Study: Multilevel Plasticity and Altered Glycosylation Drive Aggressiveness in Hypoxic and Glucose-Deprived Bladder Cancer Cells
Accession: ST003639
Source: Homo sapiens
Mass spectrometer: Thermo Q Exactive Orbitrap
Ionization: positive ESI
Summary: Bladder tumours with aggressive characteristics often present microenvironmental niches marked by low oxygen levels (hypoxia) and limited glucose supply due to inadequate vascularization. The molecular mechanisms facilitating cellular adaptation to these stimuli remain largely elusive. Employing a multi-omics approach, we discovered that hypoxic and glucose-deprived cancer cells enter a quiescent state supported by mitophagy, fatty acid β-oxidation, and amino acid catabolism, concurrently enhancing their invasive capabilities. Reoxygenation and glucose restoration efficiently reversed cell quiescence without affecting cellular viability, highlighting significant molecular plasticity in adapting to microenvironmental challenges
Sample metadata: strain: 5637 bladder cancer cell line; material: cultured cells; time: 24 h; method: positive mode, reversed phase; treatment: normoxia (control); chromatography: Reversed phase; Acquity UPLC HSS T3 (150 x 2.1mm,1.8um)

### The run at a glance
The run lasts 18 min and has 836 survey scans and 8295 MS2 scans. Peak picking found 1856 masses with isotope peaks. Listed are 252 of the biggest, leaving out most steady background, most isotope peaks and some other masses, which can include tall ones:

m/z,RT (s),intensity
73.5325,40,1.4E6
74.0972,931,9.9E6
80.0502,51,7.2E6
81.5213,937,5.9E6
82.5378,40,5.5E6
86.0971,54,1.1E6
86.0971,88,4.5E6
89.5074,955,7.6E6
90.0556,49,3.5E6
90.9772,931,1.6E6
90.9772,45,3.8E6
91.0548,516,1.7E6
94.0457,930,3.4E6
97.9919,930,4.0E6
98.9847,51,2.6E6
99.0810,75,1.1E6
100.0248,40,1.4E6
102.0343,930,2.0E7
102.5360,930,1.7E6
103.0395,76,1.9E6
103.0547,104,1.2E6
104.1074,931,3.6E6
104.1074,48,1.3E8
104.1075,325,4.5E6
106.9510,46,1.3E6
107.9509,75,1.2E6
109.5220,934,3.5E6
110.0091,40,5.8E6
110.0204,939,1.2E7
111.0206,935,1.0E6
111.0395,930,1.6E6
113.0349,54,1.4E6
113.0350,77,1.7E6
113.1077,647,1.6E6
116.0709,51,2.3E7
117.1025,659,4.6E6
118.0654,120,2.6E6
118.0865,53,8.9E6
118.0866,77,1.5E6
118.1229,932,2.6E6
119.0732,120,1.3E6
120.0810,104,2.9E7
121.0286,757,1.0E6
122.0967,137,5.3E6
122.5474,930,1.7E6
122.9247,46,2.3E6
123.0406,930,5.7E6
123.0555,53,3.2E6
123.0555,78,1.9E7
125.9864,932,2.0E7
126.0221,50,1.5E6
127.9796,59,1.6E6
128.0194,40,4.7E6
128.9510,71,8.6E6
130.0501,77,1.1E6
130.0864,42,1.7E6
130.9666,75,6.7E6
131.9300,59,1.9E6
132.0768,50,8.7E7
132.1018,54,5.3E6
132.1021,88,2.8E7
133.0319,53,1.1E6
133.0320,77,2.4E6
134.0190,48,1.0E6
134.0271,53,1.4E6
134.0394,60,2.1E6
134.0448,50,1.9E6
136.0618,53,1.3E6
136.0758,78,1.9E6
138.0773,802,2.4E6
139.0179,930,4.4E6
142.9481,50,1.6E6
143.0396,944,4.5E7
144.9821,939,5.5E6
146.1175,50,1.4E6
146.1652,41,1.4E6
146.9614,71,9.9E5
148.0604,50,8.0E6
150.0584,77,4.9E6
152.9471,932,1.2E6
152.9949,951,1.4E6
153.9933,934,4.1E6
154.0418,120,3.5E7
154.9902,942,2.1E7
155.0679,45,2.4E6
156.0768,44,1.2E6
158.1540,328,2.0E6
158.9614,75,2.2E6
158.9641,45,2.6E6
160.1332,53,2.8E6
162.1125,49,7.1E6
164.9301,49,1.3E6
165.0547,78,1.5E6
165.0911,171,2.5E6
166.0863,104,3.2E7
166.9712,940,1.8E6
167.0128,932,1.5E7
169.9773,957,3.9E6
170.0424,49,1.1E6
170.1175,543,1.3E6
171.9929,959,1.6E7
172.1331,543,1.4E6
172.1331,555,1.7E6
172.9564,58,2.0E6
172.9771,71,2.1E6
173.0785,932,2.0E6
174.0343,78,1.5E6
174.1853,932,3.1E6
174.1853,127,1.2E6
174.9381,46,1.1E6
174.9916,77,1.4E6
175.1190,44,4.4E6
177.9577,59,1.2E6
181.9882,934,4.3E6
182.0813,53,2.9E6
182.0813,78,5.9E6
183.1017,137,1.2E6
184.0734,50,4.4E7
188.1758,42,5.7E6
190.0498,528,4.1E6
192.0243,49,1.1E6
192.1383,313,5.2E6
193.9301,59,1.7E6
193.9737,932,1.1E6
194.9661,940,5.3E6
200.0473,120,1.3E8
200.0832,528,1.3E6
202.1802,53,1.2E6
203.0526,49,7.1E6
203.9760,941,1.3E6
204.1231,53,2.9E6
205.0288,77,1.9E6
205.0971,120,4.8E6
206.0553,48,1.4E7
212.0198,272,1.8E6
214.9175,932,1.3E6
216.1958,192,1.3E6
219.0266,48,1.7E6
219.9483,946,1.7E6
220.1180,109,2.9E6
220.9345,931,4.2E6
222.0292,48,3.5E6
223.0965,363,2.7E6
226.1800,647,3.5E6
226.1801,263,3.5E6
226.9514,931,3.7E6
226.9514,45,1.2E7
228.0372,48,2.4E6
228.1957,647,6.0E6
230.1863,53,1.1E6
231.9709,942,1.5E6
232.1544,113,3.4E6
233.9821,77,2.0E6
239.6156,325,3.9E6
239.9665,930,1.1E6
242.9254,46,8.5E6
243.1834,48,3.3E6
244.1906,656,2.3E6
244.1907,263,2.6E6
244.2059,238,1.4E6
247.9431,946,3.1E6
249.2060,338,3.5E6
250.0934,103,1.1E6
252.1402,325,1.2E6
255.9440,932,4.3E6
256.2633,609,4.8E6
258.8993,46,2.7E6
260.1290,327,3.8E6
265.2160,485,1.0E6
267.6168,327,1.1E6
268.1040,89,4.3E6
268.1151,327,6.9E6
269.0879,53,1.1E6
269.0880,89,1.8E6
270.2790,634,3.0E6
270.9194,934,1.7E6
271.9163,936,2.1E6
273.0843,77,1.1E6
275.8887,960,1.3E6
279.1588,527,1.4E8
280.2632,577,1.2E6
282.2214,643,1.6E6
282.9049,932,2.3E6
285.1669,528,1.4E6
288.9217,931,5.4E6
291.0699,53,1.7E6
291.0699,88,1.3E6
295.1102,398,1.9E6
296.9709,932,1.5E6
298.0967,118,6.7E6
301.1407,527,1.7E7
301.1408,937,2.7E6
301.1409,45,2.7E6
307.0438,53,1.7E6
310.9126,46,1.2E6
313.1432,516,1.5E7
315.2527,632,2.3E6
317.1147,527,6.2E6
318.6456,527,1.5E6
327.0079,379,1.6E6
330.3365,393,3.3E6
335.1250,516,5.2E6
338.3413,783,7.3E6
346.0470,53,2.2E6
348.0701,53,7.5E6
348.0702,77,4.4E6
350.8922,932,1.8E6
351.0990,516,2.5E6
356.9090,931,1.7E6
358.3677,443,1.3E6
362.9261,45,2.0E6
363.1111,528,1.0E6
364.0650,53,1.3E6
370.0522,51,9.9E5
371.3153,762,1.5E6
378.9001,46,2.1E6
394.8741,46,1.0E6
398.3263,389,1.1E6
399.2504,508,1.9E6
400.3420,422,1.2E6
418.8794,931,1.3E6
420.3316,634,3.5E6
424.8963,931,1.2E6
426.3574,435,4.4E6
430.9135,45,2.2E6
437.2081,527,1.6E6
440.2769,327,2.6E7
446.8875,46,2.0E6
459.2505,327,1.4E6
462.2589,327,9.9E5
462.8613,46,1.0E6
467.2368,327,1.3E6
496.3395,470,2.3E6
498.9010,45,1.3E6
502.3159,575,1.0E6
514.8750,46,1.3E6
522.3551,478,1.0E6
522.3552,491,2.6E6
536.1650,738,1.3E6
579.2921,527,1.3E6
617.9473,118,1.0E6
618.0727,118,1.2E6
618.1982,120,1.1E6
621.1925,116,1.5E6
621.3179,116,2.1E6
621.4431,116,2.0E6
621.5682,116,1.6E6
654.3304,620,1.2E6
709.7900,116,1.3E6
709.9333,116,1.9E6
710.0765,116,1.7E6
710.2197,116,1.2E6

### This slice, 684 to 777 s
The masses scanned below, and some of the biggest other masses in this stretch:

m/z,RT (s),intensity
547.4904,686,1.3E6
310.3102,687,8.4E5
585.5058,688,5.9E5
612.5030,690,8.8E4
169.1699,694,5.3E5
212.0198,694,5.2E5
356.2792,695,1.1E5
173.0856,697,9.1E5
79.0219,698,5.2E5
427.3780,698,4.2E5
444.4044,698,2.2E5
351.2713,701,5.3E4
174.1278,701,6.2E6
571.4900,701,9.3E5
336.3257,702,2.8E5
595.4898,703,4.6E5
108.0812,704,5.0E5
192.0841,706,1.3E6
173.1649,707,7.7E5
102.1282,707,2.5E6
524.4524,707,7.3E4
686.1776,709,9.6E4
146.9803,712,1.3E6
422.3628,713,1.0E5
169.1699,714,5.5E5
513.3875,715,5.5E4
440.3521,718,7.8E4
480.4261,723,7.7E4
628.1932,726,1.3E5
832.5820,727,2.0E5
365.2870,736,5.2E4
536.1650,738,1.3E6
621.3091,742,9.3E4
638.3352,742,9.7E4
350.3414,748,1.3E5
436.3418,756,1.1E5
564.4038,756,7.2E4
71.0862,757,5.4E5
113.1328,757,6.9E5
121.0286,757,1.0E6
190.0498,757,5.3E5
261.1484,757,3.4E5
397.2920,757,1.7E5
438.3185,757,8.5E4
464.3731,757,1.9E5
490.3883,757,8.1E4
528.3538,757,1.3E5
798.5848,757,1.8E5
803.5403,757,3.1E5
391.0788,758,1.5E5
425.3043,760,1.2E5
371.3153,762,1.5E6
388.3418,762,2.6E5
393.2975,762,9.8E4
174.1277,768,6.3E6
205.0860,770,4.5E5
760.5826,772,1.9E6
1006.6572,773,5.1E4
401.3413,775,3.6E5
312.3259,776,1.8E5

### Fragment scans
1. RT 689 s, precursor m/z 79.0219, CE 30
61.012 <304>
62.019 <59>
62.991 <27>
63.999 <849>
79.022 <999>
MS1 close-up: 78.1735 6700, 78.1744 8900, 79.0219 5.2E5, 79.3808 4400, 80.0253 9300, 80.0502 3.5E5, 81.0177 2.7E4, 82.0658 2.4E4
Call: Tentative composition C2H7OS+.
Annotated peaks: 79.022 C2H7OS+ (precursor); 61.012 C2H5S+ (loss of H2O)
Structure candidates for C2H6OS [M+H]+, most likely first: Dimethyl sulfoxide, C[S+](C)[O-] (0.41); 2-Mercaptoethanol, OCCS (0.04); none of these (0.55)

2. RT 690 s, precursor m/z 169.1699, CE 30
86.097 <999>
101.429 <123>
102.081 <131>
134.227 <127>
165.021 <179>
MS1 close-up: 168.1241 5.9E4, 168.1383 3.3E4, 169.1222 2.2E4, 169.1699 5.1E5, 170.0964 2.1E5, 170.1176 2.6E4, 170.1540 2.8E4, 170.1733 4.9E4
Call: C10H21N2+; most likely C10H20N2 as [M+H]+. No structure assigned.
Annotated peaks: 86.097 C5H12N+ (loss of C5H9N)
Structure candidates for C10H20N2 [M+H]+, most likely first: 4-Piperidinopiperidine, C1CCN(C2CCNCC2)CC1 (0.33); none of these (0.67)

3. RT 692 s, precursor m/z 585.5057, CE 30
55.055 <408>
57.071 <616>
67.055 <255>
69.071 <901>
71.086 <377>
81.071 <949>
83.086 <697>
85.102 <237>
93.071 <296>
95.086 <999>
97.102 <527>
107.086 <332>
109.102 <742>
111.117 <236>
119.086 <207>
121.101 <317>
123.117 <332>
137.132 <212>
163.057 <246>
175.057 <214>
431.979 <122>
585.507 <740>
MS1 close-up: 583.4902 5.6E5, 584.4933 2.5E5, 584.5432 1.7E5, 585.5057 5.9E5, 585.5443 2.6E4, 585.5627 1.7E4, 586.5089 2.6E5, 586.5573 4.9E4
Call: Fragments with one fitting formula: 137.132 C10H17+, 123.117 C9H15+, 121.101 C9H13+, 119.086 C9H11+, 111.117 C8H15+, 109.102 C8H13+, 107.086 C8H11+, 97.102 C7H13+, 95.086 C7H11+, 93.071 C7H9+, 85.102 C6H13+, 83.086 C6H11+, 81.071 C6H9+, 71.086 C5H11+, 69.071 C5H9+, 67.055 C5H7+, 57.071 C4H9+, 55.055 C4H7+. Candidate ion formulas, none certain: C39H69OS+, score 0.37.

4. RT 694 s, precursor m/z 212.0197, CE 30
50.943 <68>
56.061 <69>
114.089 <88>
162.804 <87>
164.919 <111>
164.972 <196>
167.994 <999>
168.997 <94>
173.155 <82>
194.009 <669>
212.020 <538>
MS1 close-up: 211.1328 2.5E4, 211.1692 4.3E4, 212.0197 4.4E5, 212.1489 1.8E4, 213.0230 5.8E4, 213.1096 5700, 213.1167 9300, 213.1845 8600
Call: Likely 2-(1,3-benzothiazol-2-ylsulfanyl)ethanol, OCCSc1nc2ccccc2s1 (C9H9NOS2, [M+H]+). This scan alone may not settle the call.
Annotated peaks: 212.020 C9H10NOS2+ (precursor); 167.994 C7H6NS2+ (loss of C2H4O)
Structure candidates for C9H9NOS2 [M+H]+, most likely first: 2-(1,3-benzothiazol-2-ylsulfanyl)ethanol, OCCSc1nc2ccccc2s1 (0.74); none of these (0.26)

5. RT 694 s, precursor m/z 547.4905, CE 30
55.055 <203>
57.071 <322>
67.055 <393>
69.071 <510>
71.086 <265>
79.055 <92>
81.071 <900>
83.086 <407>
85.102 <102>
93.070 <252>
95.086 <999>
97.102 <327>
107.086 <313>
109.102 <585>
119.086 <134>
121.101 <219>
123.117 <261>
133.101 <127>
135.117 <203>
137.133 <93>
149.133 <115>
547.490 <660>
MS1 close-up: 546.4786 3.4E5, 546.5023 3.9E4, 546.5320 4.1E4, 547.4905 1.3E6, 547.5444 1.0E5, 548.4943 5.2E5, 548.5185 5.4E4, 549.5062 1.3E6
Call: Fragments with one fitting formula: 149.133 C11H17+, 137.133 C10H17+, 135.117 C10H15+, 133.101 C10H13+, 123.117 C9H15+, 121.101 C9H13+, 119.086 C9H11+, 109.102 C8H13+, 107.086 C8H11+, 97.102 C7H13+, 95.086 C7H11+, 93.070 C7H9+, 85.102 C6H13+, 83.086 C6H11+, 81.071 C6H9+, 79.055 C6H7+, 71.086 C5H11+, 69.071 C5H9+, 67.055 C5H7+, 57.071 C4H9+, 55.055 C4H7+. Candidate ion formulas, none certain: C32H67O6+, score 0.28; C36H67OS+, score 0.11.

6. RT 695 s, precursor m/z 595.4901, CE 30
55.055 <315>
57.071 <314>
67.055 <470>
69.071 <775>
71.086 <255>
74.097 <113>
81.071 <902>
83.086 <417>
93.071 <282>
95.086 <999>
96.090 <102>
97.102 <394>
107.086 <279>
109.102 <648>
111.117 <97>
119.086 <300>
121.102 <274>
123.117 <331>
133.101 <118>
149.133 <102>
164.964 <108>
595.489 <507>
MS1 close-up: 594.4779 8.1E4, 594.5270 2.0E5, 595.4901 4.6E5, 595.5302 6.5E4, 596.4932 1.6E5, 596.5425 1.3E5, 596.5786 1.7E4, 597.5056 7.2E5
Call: Fragments with one fitting formula: 149.133 C11H17+, 133.101 C10H13+, 123.117 C9H15+, 121.102 C9H13+, 119.086 C9H11+, 111.117 C8H15+, 109.102 C8H13+, 107.086 C8H11+, 97.102 C7H13+, 95.086 C7H11+, 93.071 C7H9+, 83.086 C6H11+, 81.071 C6H9+, 74.097 C4H12N+, 71.086 C5H11+, 69.071 C5H9+, 67.055 C5H7+, 57.071 C4H9+, 55.055 C4H7+.

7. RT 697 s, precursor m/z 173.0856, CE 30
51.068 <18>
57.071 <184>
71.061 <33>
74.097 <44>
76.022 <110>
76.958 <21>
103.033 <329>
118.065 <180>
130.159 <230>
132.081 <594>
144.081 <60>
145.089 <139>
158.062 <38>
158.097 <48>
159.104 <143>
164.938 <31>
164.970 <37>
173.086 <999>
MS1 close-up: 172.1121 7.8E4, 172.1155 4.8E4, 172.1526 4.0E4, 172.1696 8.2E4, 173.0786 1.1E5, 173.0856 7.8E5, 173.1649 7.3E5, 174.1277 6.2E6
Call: Tentative composition C6H13N4S+. The spectrum may be mixed.

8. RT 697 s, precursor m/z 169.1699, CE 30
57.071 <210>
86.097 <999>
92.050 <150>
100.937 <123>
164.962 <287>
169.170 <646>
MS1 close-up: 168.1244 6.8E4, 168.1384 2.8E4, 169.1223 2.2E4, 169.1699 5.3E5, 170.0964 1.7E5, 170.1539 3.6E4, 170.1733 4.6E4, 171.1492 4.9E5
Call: C10H21N2+; most likely C10H20N2 as [M+H]+. No structure assigned.
Annotated peaks: 169.170 C10H21N2+ (precursor); 86.097 C5H12N+ (loss of C5H9N); 57.071 C4H9+
Structure candidates for C10H20N2 [M+H]+, most likely first: 4-Piperidinopiperidine, C1CCN(C2CCNCC2)CC1 (0.26); 3-amino-4,4-dimethyl-2-propan-2-ylpentanenitrile, CC(C)C(C#N)C(N)C(C)(C)C (0.07); 3-(methylamino)-2-propan-2-ylhexanenitrile, CCCC(NC)C(C#N)C(C)C (0.06); none of these (0.61)

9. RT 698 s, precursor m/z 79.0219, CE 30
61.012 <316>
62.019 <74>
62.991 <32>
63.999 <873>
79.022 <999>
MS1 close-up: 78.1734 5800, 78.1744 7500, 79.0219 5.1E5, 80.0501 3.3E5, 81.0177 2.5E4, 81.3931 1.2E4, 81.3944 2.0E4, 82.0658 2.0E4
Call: Tentative composition C2H7OS+.
Annotated peaks: 79.022 C2H7OS+ (precursor); 61.012 C2H5S+ (loss of H2O)
Structure candidates for C2H6OS [M+H]+, most likely first: Dimethyl sulfoxide, C[S+](C)[O-] (0.41); 2-Mercaptoethanol, OCCS (0.04); none of these (0.55)

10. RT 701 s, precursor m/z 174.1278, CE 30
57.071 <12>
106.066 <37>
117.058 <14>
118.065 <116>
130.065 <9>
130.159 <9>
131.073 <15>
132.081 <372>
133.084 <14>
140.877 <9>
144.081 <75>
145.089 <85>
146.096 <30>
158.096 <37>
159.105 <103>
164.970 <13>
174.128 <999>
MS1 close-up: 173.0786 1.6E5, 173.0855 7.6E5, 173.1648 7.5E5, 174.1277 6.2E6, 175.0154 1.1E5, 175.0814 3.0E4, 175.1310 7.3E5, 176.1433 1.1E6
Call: Likely 2,2,4-Trimethyl-1,2-dihydroquinoline, CC1=CC(C)(C)Nc2ccccc21 (C12H15N, [M+H]+). Class: Quinolines and derivatives.
Annotated peaks: 174.128 C12H16N+ (precursor); 159.105 C11H13N+•; 158.096 C11H12N+ (loss of CH4); 146.096 C10H12N+ (loss of C2H4); 145.089 C10H11N+•; 144.081 C10H10N+ (loss of C2H6); 132.081 C9H10N+ (loss of C3H6); 118.065 C8H8N+ (loss of C4H8); 106.066 C7H8N+ (loss of C5H8)
Structure candidates for C12H15N [M+H]+, most likely first: 2,2,4-Trimethyl-1,2-dihydroquinoline, CC1=CC(C)(C)Nc2ccccc21 (0.87); none of these (0.13)

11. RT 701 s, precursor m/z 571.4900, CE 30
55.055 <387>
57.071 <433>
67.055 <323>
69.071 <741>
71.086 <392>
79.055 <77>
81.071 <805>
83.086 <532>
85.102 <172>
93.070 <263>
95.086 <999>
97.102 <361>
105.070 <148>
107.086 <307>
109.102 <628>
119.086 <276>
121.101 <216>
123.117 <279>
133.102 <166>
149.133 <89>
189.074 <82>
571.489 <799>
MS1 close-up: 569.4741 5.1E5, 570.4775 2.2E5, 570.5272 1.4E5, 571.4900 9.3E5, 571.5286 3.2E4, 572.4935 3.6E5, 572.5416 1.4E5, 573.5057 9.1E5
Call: Fragments with one fitting formula: 149.133 C11H17+, 133.102 C10H13+, 123.117 C9H15+, 121.101 C9H13+, 119.086 C9H11+, 109.102 C8H13+, 107.086 C8H11+, 105.070 C8H9+, 97.102 C7H13+, 95.086 C7H11+, 93.070 C7H9+, 85.102 C6H13+, 83.086 C6H11+, 81.071 C6H9+, 79.055 C6H7+, 71.086 C5H11+, 69.071 C5H9+, 67.055 C5H7+, 57.071 C4H9+, 55.055 C4H7+.

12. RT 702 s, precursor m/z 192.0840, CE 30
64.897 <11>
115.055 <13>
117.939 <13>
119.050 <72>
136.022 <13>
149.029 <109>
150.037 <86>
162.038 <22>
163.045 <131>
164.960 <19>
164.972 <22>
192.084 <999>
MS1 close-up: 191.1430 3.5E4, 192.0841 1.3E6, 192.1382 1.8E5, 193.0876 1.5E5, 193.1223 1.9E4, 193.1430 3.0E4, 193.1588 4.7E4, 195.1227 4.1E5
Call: The ion is C11H14NS+. This scan alone may not settle the call.

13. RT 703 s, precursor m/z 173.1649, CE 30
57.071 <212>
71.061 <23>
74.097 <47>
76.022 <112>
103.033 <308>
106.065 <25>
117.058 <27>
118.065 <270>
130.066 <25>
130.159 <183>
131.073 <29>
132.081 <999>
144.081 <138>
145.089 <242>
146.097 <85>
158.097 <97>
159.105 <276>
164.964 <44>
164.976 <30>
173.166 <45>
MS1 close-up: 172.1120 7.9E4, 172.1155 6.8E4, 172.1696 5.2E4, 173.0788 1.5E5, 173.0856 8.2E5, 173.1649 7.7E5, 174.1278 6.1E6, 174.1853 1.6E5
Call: Tentative composition C9H21N2O+. The call may need more than this one scan. Some main peaks are unassigned, so the spectrum may be mixed. The spectrum may be mixed.

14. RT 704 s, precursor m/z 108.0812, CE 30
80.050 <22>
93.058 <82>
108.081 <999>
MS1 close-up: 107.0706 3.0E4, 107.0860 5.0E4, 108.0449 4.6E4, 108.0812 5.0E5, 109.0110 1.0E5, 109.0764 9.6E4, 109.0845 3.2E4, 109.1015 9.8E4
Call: C7H10N+; most likely C7H9N as [M+H]+. No structure assigned.
Annotated peaks: 108.081 C7H10N+ (precursor); 93.058 C6H7N+•; 80.050 C5H6N+ (loss of C2H4)
Structure candidates for C7H9N [M+H]+, most likely first: 3-ethylpyridine, CCc1cccnc1 (0.37); N-Methylaniline, CNc1ccccc1 (0.06); 4-Methylaniline, Cc1ccc(N)cc1 (0.05); none of these (0.52)

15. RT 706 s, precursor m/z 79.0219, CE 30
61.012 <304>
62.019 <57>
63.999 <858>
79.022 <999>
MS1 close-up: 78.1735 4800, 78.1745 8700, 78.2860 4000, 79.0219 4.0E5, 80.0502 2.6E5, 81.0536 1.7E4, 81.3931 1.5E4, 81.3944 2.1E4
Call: Tentative composition C2H7OS+.
Annotated peaks: 79.022 C2H7OS+ (precursor); 61.012 C2H5S+ (loss of H2O)
Structure candidates for C2H6OS [M+H]+, most likely first: Dimethyl sulfoxide, C[S+](C)[O-] (0.41); 2-Mercaptoethanol, OCCS (0.04); none of these (0.55)

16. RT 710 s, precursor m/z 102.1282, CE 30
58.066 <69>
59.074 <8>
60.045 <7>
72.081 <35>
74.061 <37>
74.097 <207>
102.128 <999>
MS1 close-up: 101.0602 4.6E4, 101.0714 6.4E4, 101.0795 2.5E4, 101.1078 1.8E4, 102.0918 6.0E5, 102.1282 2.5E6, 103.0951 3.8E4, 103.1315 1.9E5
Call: Likely Triethylamine, CCN(CC)CC (C6H15N, [M+H]+). Class: Organonitrogen compounds.
Annotated peaks: 102.128 C6H16N+ (precursor); 74.097 C4H12N+ (loss of C2H4); 72.081 C4H10N+ (loss of C2H6); 58.066 C3H8N+ (loss of C3H8)
Structure candidates for C6H15N [M+H]+, most likely first: Triethylamine, CCN(CC)CC (0.76); none of these (0.24)

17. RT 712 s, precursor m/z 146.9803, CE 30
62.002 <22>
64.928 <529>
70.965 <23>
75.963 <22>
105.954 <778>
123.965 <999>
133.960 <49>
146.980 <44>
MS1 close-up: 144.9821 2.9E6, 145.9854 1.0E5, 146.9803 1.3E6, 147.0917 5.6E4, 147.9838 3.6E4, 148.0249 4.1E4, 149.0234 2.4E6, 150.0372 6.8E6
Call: Likely inorganic or metal-containing ion.

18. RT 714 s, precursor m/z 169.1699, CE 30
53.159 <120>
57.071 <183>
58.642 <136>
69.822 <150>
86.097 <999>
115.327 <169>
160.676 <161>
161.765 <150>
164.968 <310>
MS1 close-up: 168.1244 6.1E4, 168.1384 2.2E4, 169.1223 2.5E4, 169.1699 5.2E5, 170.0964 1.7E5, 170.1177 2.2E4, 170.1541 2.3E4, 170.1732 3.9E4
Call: C10H21N2+; most likely C10H20N2 as [M+H]+. No structure assigned. Some main peaks are unassigned, so the spectrum may be mixed.

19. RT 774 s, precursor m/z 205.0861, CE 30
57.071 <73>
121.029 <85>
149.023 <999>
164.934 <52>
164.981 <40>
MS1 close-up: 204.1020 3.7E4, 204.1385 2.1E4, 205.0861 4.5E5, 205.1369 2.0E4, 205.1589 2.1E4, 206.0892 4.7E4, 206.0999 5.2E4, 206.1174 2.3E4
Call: The ion is C12H13O3+.
Annotated peaks: 149.023 C8H5O3+ (loss of C4H8); 121.029 C7H5O2+ (loss of C5H8O); 57.071 C4H9+

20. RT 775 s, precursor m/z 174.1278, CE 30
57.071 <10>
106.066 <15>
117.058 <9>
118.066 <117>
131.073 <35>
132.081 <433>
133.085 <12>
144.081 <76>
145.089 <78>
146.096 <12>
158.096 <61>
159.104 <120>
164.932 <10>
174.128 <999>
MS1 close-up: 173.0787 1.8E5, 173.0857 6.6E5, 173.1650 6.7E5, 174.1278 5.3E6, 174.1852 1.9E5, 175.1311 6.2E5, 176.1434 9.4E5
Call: C12H15N, seen as [M+H]+. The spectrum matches 2,2,4-Trimethyl-1,2-dihydroquinoline, CC1=CC(C)(C)Nc2ccccc21 (MSI level 2).
Annotated peaks: 174.128 C12H16N+ (precursor); 159.104 C11H13N+•; 158.096 C11H12N+ (loss of CH4); 145.089 C10H11N+•; 144.081 C10H10N+ (loss of C2H6); 132.081 C9H10N+ (loss of C3H6); 118.066 C8H8N+ (loss of C4H8)

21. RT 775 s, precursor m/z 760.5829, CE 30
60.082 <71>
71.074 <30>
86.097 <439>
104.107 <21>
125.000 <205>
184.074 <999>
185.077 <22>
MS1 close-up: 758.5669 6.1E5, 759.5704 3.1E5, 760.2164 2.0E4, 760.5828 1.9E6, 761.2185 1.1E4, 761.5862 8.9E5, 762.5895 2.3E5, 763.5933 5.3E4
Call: phosphatidylcholine; PC 34:1; C42H82NO8P; [M+H]+.
Annotated peaks: 184.074 C5H15NO4P+; 125.000 C2H6O4P+; 86.097 C5H12N+; 60.082 C3H10N+

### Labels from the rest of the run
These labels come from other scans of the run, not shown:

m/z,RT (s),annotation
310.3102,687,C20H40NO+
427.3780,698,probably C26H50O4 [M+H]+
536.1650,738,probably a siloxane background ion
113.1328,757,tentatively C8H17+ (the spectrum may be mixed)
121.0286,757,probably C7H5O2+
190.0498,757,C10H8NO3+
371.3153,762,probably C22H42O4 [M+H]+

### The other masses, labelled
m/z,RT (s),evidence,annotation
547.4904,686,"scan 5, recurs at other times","unlabelled (perhaps background, or a peak's tail)"
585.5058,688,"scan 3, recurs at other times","unlabelled (perhaps background, or a peak's tail)"
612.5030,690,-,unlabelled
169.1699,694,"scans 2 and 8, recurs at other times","probably C10H20N2 [M+H]+ (perhaps background, or a peak's tail)"
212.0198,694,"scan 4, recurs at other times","likely 2-(1,3-benzothiazol-2-ylsulfanyl)ethanol, C9H9NOS2 [M+H]+, usually a lab contaminant (perhaps background, or a peak's tail)"
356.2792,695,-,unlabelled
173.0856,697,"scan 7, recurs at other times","tentatively C6H13N4S+ (the spectrum may be mixed) (perhaps background, or a peak's tail)"
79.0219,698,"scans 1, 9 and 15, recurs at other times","tentatively C2H7OS+ (perhaps background, or a peak's tail)"
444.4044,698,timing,probably [M+NH4]+ of the molecule that gives 427.3780 (C26H50O4)
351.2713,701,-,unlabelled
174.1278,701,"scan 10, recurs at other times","likely 2,2,4-Trimethyl-1,2-dihydroquinoline, C12H15N [M+H]+, usually a lab contaminant (perhaps background, or a peak's tail)"
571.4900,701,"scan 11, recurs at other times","unlabelled (perhaps background, or a peak's tail)"
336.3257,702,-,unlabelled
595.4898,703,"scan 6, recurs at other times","unlabelled (perhaps background, or a peak's tail)"
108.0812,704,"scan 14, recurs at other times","probably C7H9N [M+H]+ (perhaps background, or a peak's tail)"
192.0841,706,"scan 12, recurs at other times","probably C11H14NS+ (perhaps background, or a peak's tail)"
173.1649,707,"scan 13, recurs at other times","tentatively C9H21N2O+ (the spectrum may be mixed) (perhaps background, or a peak's tail)"
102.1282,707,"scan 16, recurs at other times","likely Triethylamine, C6H15N [M+H]+, usually a lab contaminant (perhaps background, or a peak's tail)"
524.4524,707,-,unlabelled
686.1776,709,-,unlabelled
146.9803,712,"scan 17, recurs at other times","probably an inorganic or metal-containing ion (perhaps background, or a peak's tail)"
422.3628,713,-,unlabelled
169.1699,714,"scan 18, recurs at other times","probably C10H20N2 [M+H]+ (the spectrum may be mixed) (perhaps background, or a peak's tail)"
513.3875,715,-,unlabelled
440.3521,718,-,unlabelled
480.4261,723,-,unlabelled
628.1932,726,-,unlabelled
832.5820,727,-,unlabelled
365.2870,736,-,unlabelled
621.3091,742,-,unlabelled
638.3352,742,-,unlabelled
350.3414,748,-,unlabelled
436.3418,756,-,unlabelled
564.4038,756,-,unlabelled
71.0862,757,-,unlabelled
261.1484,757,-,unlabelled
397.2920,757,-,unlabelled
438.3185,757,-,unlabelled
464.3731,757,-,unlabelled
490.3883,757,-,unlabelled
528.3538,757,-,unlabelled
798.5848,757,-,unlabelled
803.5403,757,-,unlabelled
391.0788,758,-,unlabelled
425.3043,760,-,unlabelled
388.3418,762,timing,probably [M+NH4]+ of the molecule that gives 371.3153 (C22H42O4)
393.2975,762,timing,probably [M+Na]+ of the molecule that gives 371.3153 (C22H42O4)
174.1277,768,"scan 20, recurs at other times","putatively 2,2,4-Trimethyl-1,2-dihydroquinoline, C12H15N [M+H]+, usually a lab contaminant (perhaps background, or a peak's tail)"
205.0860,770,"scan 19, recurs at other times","C12H13O3+ (perhaps background, or a peak's tail)"
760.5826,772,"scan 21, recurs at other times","PC 34:1, C42H82NO8P [M+H]+ (perhaps background, or a peak's tail)"
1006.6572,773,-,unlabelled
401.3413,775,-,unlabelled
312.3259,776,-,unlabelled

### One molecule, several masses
- At 698 s, 2 masses probably come from one molecule, C26H50O4: 427.3780 [M+H]+ and 444.4044 [M+NH4]+.
- At 762 s, 3 masses probably come from one molecule, C22H42O4: 371.3153 [M+H]+, 393.2975 [M+Na]+ and 388.3418 [M+NH4]+.